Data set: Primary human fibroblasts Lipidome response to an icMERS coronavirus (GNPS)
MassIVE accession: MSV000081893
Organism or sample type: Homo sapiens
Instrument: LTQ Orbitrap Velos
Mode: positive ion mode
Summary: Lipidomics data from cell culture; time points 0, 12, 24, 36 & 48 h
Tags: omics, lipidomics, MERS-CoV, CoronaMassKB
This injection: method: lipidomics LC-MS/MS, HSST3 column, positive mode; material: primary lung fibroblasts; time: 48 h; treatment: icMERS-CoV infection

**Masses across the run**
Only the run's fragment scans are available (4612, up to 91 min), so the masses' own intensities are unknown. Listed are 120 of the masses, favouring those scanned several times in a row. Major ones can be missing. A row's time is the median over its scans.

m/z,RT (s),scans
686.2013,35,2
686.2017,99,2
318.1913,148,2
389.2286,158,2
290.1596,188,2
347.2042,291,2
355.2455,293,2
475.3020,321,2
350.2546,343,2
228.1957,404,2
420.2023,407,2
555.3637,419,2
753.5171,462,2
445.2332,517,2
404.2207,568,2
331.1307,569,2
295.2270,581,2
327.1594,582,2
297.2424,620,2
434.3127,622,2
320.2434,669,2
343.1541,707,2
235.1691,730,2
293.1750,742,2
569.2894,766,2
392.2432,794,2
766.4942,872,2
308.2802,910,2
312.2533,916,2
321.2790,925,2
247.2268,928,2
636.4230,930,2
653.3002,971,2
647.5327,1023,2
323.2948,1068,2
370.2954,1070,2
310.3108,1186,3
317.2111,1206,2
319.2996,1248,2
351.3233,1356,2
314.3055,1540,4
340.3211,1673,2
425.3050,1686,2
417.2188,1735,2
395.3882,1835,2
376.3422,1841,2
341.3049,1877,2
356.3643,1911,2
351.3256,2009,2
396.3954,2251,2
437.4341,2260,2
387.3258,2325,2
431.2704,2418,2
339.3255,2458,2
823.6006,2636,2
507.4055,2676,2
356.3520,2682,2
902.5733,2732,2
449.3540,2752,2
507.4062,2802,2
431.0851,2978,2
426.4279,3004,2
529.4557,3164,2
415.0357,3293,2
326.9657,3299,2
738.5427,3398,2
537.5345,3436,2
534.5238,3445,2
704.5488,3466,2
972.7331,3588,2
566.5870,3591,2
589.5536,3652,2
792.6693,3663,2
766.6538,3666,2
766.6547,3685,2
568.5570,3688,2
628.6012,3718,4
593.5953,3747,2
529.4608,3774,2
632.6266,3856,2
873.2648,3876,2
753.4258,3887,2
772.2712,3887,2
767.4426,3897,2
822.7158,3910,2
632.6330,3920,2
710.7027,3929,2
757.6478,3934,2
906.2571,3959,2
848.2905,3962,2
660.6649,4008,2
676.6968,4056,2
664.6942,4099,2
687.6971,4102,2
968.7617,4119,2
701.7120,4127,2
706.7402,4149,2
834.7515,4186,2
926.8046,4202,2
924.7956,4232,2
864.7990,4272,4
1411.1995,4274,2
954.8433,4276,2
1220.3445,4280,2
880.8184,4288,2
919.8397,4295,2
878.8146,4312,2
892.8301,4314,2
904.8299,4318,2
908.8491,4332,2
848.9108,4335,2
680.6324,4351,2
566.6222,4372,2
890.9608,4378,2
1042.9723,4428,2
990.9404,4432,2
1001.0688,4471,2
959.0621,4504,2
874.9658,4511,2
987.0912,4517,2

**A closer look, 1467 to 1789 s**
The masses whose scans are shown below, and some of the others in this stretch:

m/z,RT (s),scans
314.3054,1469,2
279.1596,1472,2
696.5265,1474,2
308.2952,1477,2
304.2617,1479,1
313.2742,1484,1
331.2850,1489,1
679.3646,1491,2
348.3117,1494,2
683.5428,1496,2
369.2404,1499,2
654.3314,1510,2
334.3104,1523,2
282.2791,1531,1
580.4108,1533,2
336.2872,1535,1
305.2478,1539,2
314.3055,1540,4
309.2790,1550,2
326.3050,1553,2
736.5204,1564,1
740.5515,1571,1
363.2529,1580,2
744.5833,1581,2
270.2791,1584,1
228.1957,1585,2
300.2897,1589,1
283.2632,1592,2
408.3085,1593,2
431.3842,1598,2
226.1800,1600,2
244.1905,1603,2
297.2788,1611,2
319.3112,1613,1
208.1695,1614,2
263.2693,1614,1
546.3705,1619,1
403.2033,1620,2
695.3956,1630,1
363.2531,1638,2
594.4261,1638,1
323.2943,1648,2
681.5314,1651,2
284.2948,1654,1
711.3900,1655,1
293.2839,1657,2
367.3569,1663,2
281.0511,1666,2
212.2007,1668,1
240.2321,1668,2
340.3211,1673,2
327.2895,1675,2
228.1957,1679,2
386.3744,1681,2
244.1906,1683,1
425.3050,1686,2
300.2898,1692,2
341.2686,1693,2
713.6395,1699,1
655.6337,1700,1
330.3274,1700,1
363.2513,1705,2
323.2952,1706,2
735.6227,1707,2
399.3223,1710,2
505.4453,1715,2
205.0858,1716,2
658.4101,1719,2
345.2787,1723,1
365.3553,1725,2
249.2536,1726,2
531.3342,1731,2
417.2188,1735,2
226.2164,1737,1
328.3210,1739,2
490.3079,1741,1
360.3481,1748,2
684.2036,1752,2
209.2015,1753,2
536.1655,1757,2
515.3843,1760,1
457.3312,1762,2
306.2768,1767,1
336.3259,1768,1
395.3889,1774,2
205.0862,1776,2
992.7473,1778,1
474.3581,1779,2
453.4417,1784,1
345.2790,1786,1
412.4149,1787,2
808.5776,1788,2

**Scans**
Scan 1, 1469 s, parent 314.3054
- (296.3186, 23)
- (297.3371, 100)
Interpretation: Best ion formula, uncertain: C19H40NO2+. Some main peaks are unassigned, so the spectrum may be mixed.

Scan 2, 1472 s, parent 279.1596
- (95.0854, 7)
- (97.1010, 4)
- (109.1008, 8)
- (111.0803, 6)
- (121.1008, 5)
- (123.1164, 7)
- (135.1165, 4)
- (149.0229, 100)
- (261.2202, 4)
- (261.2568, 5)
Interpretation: Ion C16H23O4+, likely [M+H]+ of C16H22O4; structure open. Confidence 0.93. Likely class: Benzene and substituted derivatives.
Fragment ions: 149.0229 C8H5O3+ loss of C8H18O; 135.1165 C10H15+ loss of C6H8O4; 123.1164 C9H15+ loss of C7H8O4; 121.1008 C9H13+ loss of C7H10O4; 111.0803 C7H11O+ loss of C9H12O3; 109.1008 C8H13+ loss of C8H10O4; 97.1010 C7H13+ loss of C9H10O4; 95.0854 C7H11+ loss of C9H12O4

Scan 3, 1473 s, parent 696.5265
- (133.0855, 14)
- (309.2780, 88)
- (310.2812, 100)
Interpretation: The ion is C36H74NO11+. Confidence 0.95. Likely class: Fatty Acyls.
Fragment ions: 309.2780 C20H37O2+; 133.0855 C6H13O3+

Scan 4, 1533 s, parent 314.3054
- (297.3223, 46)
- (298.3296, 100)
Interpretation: Best ion formula, uncertain: C19H40NO2+. Some main peaks are unassigned, so the spectrum may be mixed.

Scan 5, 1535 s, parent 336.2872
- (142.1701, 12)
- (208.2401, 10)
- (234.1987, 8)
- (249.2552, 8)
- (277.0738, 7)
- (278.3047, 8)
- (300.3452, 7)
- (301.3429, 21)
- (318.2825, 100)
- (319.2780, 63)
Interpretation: Best ion formula, uncertain: C19H39NNaO2+. This ion alone may not settle the call.

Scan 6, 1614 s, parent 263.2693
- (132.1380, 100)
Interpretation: Best ion formula, uncertain: C14H35N2O2+. A better scan would help confirm this. Confidence 0.66.
Fragment ions: 132.1380 C7H18NO+ loss of C7H17NO

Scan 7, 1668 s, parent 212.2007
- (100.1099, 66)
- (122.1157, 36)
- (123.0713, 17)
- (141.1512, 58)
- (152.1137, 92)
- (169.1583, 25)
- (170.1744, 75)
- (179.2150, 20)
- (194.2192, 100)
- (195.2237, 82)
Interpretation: Best ion formula, uncertain: C13H26NO+. Some main peaks are unassigned, so the spectrum may be mixed.

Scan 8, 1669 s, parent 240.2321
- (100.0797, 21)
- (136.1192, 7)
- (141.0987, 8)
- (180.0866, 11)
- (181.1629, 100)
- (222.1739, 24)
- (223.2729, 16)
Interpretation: Best ion formula, uncertain: C15H30NO+. Some main peaks are unassigned, so the spectrum may be mixed.

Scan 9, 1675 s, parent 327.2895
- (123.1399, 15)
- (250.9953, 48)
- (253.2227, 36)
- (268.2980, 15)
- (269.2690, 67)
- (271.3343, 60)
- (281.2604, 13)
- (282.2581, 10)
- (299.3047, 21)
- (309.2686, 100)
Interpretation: The ion is C20H39O3+. A better scan would help confirm this. Some main peaks are unassigned, so the spectrum may be mixed.

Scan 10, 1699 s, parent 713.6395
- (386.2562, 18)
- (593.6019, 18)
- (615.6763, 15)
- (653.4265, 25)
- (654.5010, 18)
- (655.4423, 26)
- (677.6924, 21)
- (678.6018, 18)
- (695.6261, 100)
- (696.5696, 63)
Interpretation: Precursor loses H2O to 695.6261, H2O + NH3 to 678.6018. No formula scored well. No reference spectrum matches.

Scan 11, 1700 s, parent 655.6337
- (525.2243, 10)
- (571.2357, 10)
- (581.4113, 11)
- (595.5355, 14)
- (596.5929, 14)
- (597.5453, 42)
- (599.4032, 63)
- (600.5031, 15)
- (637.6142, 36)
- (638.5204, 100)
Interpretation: Best ion formula, uncertain: C40H83N2O4+. This ion alone may not settle the call. Some main peaks are unassigned, so the spectrum may be mixed.

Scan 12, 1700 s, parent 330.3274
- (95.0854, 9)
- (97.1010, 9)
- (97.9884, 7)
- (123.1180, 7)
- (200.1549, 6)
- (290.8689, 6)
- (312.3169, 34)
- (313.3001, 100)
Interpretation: Best ion formula, uncertain: C20H42NO2+. What was isolated is the M+2 isotope of that ion.

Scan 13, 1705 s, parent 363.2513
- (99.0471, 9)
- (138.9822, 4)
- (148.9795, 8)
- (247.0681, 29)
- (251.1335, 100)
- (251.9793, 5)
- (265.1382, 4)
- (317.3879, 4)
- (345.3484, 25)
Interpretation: The ion is C20H36NaO4+. A better scan would help confirm this.

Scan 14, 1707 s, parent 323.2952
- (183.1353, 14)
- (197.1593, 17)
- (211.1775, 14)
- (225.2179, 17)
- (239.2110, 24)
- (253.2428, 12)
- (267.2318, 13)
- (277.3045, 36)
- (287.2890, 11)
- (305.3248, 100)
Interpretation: Best ion formula, uncertain: C21H39O2+. A better scan would help confirm this. Some main peaks are unassigned, so the spectrum may be mixed.

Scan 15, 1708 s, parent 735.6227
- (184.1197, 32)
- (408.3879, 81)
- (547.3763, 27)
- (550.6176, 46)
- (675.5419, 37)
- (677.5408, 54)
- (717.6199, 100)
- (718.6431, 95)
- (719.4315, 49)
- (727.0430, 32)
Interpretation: Best ion formula, uncertain: C44H83N2O6+.

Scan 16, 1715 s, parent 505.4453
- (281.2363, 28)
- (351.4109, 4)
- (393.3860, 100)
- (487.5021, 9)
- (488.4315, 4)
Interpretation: Candidate ion formulas, none certain: C30H57N4O2+, score 0.10. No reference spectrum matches.

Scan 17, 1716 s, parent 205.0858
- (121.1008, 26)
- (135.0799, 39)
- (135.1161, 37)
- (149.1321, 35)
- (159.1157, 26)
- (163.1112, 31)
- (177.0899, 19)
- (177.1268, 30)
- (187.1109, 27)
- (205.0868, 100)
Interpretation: The ion is C12H13O3+.

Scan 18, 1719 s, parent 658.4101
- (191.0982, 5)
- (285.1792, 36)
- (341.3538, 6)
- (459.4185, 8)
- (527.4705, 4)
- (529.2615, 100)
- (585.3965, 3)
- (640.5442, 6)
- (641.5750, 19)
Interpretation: Best ion formula, uncertain: C41H56NO6+. A better scan would help confirm this.

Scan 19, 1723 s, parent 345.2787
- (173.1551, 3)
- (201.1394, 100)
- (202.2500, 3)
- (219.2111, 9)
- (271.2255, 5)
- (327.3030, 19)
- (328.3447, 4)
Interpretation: The ion is C23H37O2+. A better scan would help confirm this. Some main peaks are unassigned, so the spectrum may be mixed.

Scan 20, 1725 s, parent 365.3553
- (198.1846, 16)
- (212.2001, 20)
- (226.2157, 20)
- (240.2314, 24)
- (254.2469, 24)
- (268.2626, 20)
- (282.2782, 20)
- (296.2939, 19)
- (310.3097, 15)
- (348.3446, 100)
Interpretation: No formula scored well. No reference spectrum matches.

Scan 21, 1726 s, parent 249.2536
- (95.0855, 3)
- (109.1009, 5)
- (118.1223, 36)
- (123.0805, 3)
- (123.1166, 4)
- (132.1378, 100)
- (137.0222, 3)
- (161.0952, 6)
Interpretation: By mass alone: 132.1378 C7H18NO+, 118.1223 C6H16NO+. No formula scored well. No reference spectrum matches.

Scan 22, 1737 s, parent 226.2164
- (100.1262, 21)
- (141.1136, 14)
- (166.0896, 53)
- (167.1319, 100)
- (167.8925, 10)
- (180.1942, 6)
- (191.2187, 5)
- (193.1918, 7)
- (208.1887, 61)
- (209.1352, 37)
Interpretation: Best ion formula, uncertain: C14H28NO+. Some main peaks are unassigned, so the spectrum may be mixed.

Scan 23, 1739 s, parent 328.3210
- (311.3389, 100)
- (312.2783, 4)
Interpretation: The ion is C20H42NO2+. Some main peaks are unassigned, so the spectrum may be mixed.

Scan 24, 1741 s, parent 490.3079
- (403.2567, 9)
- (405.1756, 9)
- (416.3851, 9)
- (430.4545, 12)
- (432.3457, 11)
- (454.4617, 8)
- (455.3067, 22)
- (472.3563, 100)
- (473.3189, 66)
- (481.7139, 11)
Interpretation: Best ion formula, uncertain: C28H45NO4P+. This ion alone may not settle the call. Some main peaks are unassigned, so the spectrum may be mixed.

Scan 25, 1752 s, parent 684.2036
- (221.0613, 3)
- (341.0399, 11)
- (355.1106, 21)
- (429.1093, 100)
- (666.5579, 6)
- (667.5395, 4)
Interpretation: Reads as siloxane background ion. A better scan would help confirm this. Confidence 0.93.

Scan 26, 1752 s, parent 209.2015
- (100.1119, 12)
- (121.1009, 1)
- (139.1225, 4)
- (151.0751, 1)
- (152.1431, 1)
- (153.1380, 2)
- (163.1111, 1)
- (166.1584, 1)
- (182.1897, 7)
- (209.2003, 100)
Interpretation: Ion C13H25N2+, likely [M+H]+ of C13H24N2; structure open. Confidence 0.80.
Fragment ions: 209.2003 precursor; 182.1897 C12H24N+ loss of HCN; 166.1584 C11H20N+ loss of C2H5N; 153.1380 C9H17N2+ loss of C4H8; 152.1431 C10H18N+ loss of C3H7N; 139.1225 C8H15N2+ loss of C5H10; 121.1009 C9H13+ loss of C4H12N2; 100.1119 C6H14N+ loss of C7H11N

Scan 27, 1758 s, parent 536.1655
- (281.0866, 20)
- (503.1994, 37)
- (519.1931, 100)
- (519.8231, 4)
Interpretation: Reads as siloxane background ion. A better scan would help confirm this. Confidence 0.93.

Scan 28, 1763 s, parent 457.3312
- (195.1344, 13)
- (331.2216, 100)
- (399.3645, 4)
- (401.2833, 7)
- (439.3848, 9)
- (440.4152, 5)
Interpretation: Best ion formula, uncertain: C29H45O4+. A better scan would help confirm this. Some main peaks are unassigned, so the spectrum may be mixed.

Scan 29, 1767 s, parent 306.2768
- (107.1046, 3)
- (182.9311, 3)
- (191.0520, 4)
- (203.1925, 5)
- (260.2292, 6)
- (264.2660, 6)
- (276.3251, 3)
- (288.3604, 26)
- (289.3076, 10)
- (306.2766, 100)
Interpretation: Precursor loses C2H2O to 264.2660. No formula scored well. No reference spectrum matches.

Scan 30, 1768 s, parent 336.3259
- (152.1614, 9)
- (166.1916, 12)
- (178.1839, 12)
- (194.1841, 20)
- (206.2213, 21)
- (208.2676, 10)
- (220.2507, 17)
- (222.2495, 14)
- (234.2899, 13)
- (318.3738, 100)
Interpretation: Best ion formula, uncertain: C22H42NO+. A better scan would help confirm this. Some main peaks are unassigned, so the spectrum may be mixed.

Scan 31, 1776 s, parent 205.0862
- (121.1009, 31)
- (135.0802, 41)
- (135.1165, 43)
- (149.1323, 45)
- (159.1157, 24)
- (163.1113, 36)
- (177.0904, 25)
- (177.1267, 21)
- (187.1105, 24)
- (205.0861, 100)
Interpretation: The ion is C12H13O3+.

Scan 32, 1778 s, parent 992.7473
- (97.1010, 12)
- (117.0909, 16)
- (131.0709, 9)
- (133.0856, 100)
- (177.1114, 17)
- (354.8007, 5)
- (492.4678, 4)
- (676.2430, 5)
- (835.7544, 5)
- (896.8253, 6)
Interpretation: Ion C50H106NO17+, likely [M+NH4]+ of C50H102O17; structure open. Confidence 0.88.
Ranked candidates for C50H102O17 [M+NH4]+: 0.50 CCCCCCCCCCCCCCCCCCOCCOCCOCCOCCOCCOCCOCCOCCOCCOCCOCCOCCOCCOCCOCCOCCO; 0.05 CC(C)CCCCCCCCCCCCCCCOCCOCCOCCOCCOCCOCCOCCOCCOCCOCCOCCOCCOCCOCCOCCOCCO; 0.45 not listed
Fragment ions: 177.1114 C8H17O4+; 133.0856 C6H13O3+; 131.0709 C6H11O3+; 117.0909 C6H13O2+; 97.1010 C7H13+

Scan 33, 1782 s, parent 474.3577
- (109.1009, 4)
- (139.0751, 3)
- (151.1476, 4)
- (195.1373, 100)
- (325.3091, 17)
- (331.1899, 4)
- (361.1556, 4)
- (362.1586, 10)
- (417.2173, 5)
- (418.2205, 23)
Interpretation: Ion C29H48NO4+, likely [M+NH4]+ of C29H44O4; structure open. Confidence 0.71.
Fragment ions: 325.3091 C21H41O2+ loss of C8H7NO2; 195.1373 C12H19O2+; 151.1476 C11H19+; 109.1009 C8H13+

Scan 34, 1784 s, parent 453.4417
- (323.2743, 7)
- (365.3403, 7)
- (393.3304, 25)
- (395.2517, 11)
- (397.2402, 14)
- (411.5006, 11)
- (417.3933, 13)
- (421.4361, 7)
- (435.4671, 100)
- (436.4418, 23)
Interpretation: Best ion formula, uncertain: C28H57N2O2+. A better scan would help confirm this. Some main peaks are unassigned, so the spectrum may be mixed.

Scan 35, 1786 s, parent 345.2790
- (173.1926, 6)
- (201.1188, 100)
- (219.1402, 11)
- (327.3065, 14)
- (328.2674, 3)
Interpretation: The ion is C23H37O2+. A better scan would help confirm this. Some main peaks are unassigned, so the spectrum may be mixed.

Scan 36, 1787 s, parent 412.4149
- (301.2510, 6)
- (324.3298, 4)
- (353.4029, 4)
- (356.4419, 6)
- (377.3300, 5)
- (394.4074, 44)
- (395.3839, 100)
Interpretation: Best ion formula, uncertain: C26H54NO2+. A better scan would help confirm this.

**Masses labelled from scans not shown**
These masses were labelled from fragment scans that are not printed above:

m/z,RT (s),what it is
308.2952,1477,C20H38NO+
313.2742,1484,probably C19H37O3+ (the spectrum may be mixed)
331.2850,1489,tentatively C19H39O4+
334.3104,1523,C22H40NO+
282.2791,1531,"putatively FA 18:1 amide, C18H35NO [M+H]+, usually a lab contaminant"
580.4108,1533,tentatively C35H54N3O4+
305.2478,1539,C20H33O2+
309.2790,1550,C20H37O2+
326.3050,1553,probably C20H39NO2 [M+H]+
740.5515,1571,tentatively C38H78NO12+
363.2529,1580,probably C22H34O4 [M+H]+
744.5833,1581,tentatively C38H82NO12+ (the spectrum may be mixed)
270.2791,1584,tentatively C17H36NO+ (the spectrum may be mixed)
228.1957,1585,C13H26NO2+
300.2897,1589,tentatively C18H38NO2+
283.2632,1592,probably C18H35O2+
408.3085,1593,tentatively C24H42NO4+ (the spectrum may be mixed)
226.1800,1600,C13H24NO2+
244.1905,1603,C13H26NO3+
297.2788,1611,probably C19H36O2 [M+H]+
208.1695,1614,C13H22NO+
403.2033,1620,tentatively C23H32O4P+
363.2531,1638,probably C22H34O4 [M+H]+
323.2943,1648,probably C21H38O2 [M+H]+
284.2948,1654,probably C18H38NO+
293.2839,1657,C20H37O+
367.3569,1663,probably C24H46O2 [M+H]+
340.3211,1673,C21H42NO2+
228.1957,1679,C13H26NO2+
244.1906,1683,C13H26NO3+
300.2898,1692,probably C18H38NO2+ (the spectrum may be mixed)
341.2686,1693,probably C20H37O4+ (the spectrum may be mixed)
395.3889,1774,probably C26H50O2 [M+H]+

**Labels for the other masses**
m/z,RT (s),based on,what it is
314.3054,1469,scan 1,tentatively C19H40NO2+ (the spectrum may be mixed)
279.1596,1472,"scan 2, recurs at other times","probably C16H22O4 [M+H]+ (perhaps background, or a peak's tail)"
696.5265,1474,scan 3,C36H74NO11+
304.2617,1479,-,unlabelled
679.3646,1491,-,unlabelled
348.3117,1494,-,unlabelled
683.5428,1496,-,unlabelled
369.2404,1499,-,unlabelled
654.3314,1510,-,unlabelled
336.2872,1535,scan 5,tentatively C19H39NNaO2+
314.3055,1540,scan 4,tentatively C19H40NO2+ (the spectrum may be mixed)
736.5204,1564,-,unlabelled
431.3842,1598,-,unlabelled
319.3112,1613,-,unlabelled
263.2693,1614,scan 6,tentatively C14H35N2O2+
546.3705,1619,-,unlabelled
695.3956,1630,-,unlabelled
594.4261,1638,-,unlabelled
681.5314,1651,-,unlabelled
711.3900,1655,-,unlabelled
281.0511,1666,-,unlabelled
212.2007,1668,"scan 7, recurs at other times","tentatively C13H26NO+ (the spectrum may be mixed) (perhaps background, or a peak's tail)"
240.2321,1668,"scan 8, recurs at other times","tentatively C15H30NO+ (the spectrum may be mixed) (perhaps background, or a peak's tail)"
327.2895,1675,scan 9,probably C20H39O3+ (the spectrum may be mixed)
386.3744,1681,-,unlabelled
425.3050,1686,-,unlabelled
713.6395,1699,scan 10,unlabelled
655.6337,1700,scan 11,tentatively C40H83N2O4+ (the spectrum may be mixed)
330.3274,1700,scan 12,perhaps an isotope peak of C20H42NO2+
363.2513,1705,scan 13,probably C20H36NaO4+
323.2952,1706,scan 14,tentatively C21H39O2+ (the spectrum may be mixed)
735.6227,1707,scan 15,tentatively C44H83N2O6+
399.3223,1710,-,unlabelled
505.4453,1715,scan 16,unlabelled
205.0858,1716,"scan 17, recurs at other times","probably C12H13O3+ (perhaps background, or a peak's tail)"
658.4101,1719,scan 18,tentatively C41H56NO6+
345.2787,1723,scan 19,probably C23H37O2+ (the spectrum may be mixed)
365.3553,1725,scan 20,unlabelled
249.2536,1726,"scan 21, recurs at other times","unlabelled (perhaps background, or a peak's tail)"
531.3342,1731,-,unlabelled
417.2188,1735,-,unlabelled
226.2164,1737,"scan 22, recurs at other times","tentatively C14H28NO+ (the spectrum may be mixed) (perhaps background, or a peak's tail)"
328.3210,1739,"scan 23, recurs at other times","probably C20H42NO2+ (the spectrum may be mixed) (perhaps background, or a peak's tail)"
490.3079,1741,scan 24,tentatively C28H45NO4P+ (the spectrum may be mixed)
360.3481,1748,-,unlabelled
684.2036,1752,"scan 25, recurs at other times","probably a siloxane background ion (perhaps background, or a peak's tail)"
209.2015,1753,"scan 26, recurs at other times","probably C13H24N2 [M+H]+ (perhaps background, or a peak's tail)"
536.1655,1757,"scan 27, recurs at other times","probably a siloxane background ion (perhaps background, or a peak's tail)"
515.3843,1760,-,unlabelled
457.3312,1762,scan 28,tentatively C29H45O4+ (the spectrum may be mixed)
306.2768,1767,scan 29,unlabelled
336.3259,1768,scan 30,tentatively C22H42NO+ (the spectrum may be mixed)
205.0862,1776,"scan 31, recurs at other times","probably C12H13O3+ (perhaps background, or a peak's tail)"
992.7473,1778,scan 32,probably C50H102O17 [M+NH4]+
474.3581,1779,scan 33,probably C29H44O4 [M+NH4]+
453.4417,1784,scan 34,tentatively C28H57N2O2+ (the spectrum may be mixed)
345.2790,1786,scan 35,probably C23H37O2+ (the spectrum may be mixed)
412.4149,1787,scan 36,tentatively C26H54NO2+
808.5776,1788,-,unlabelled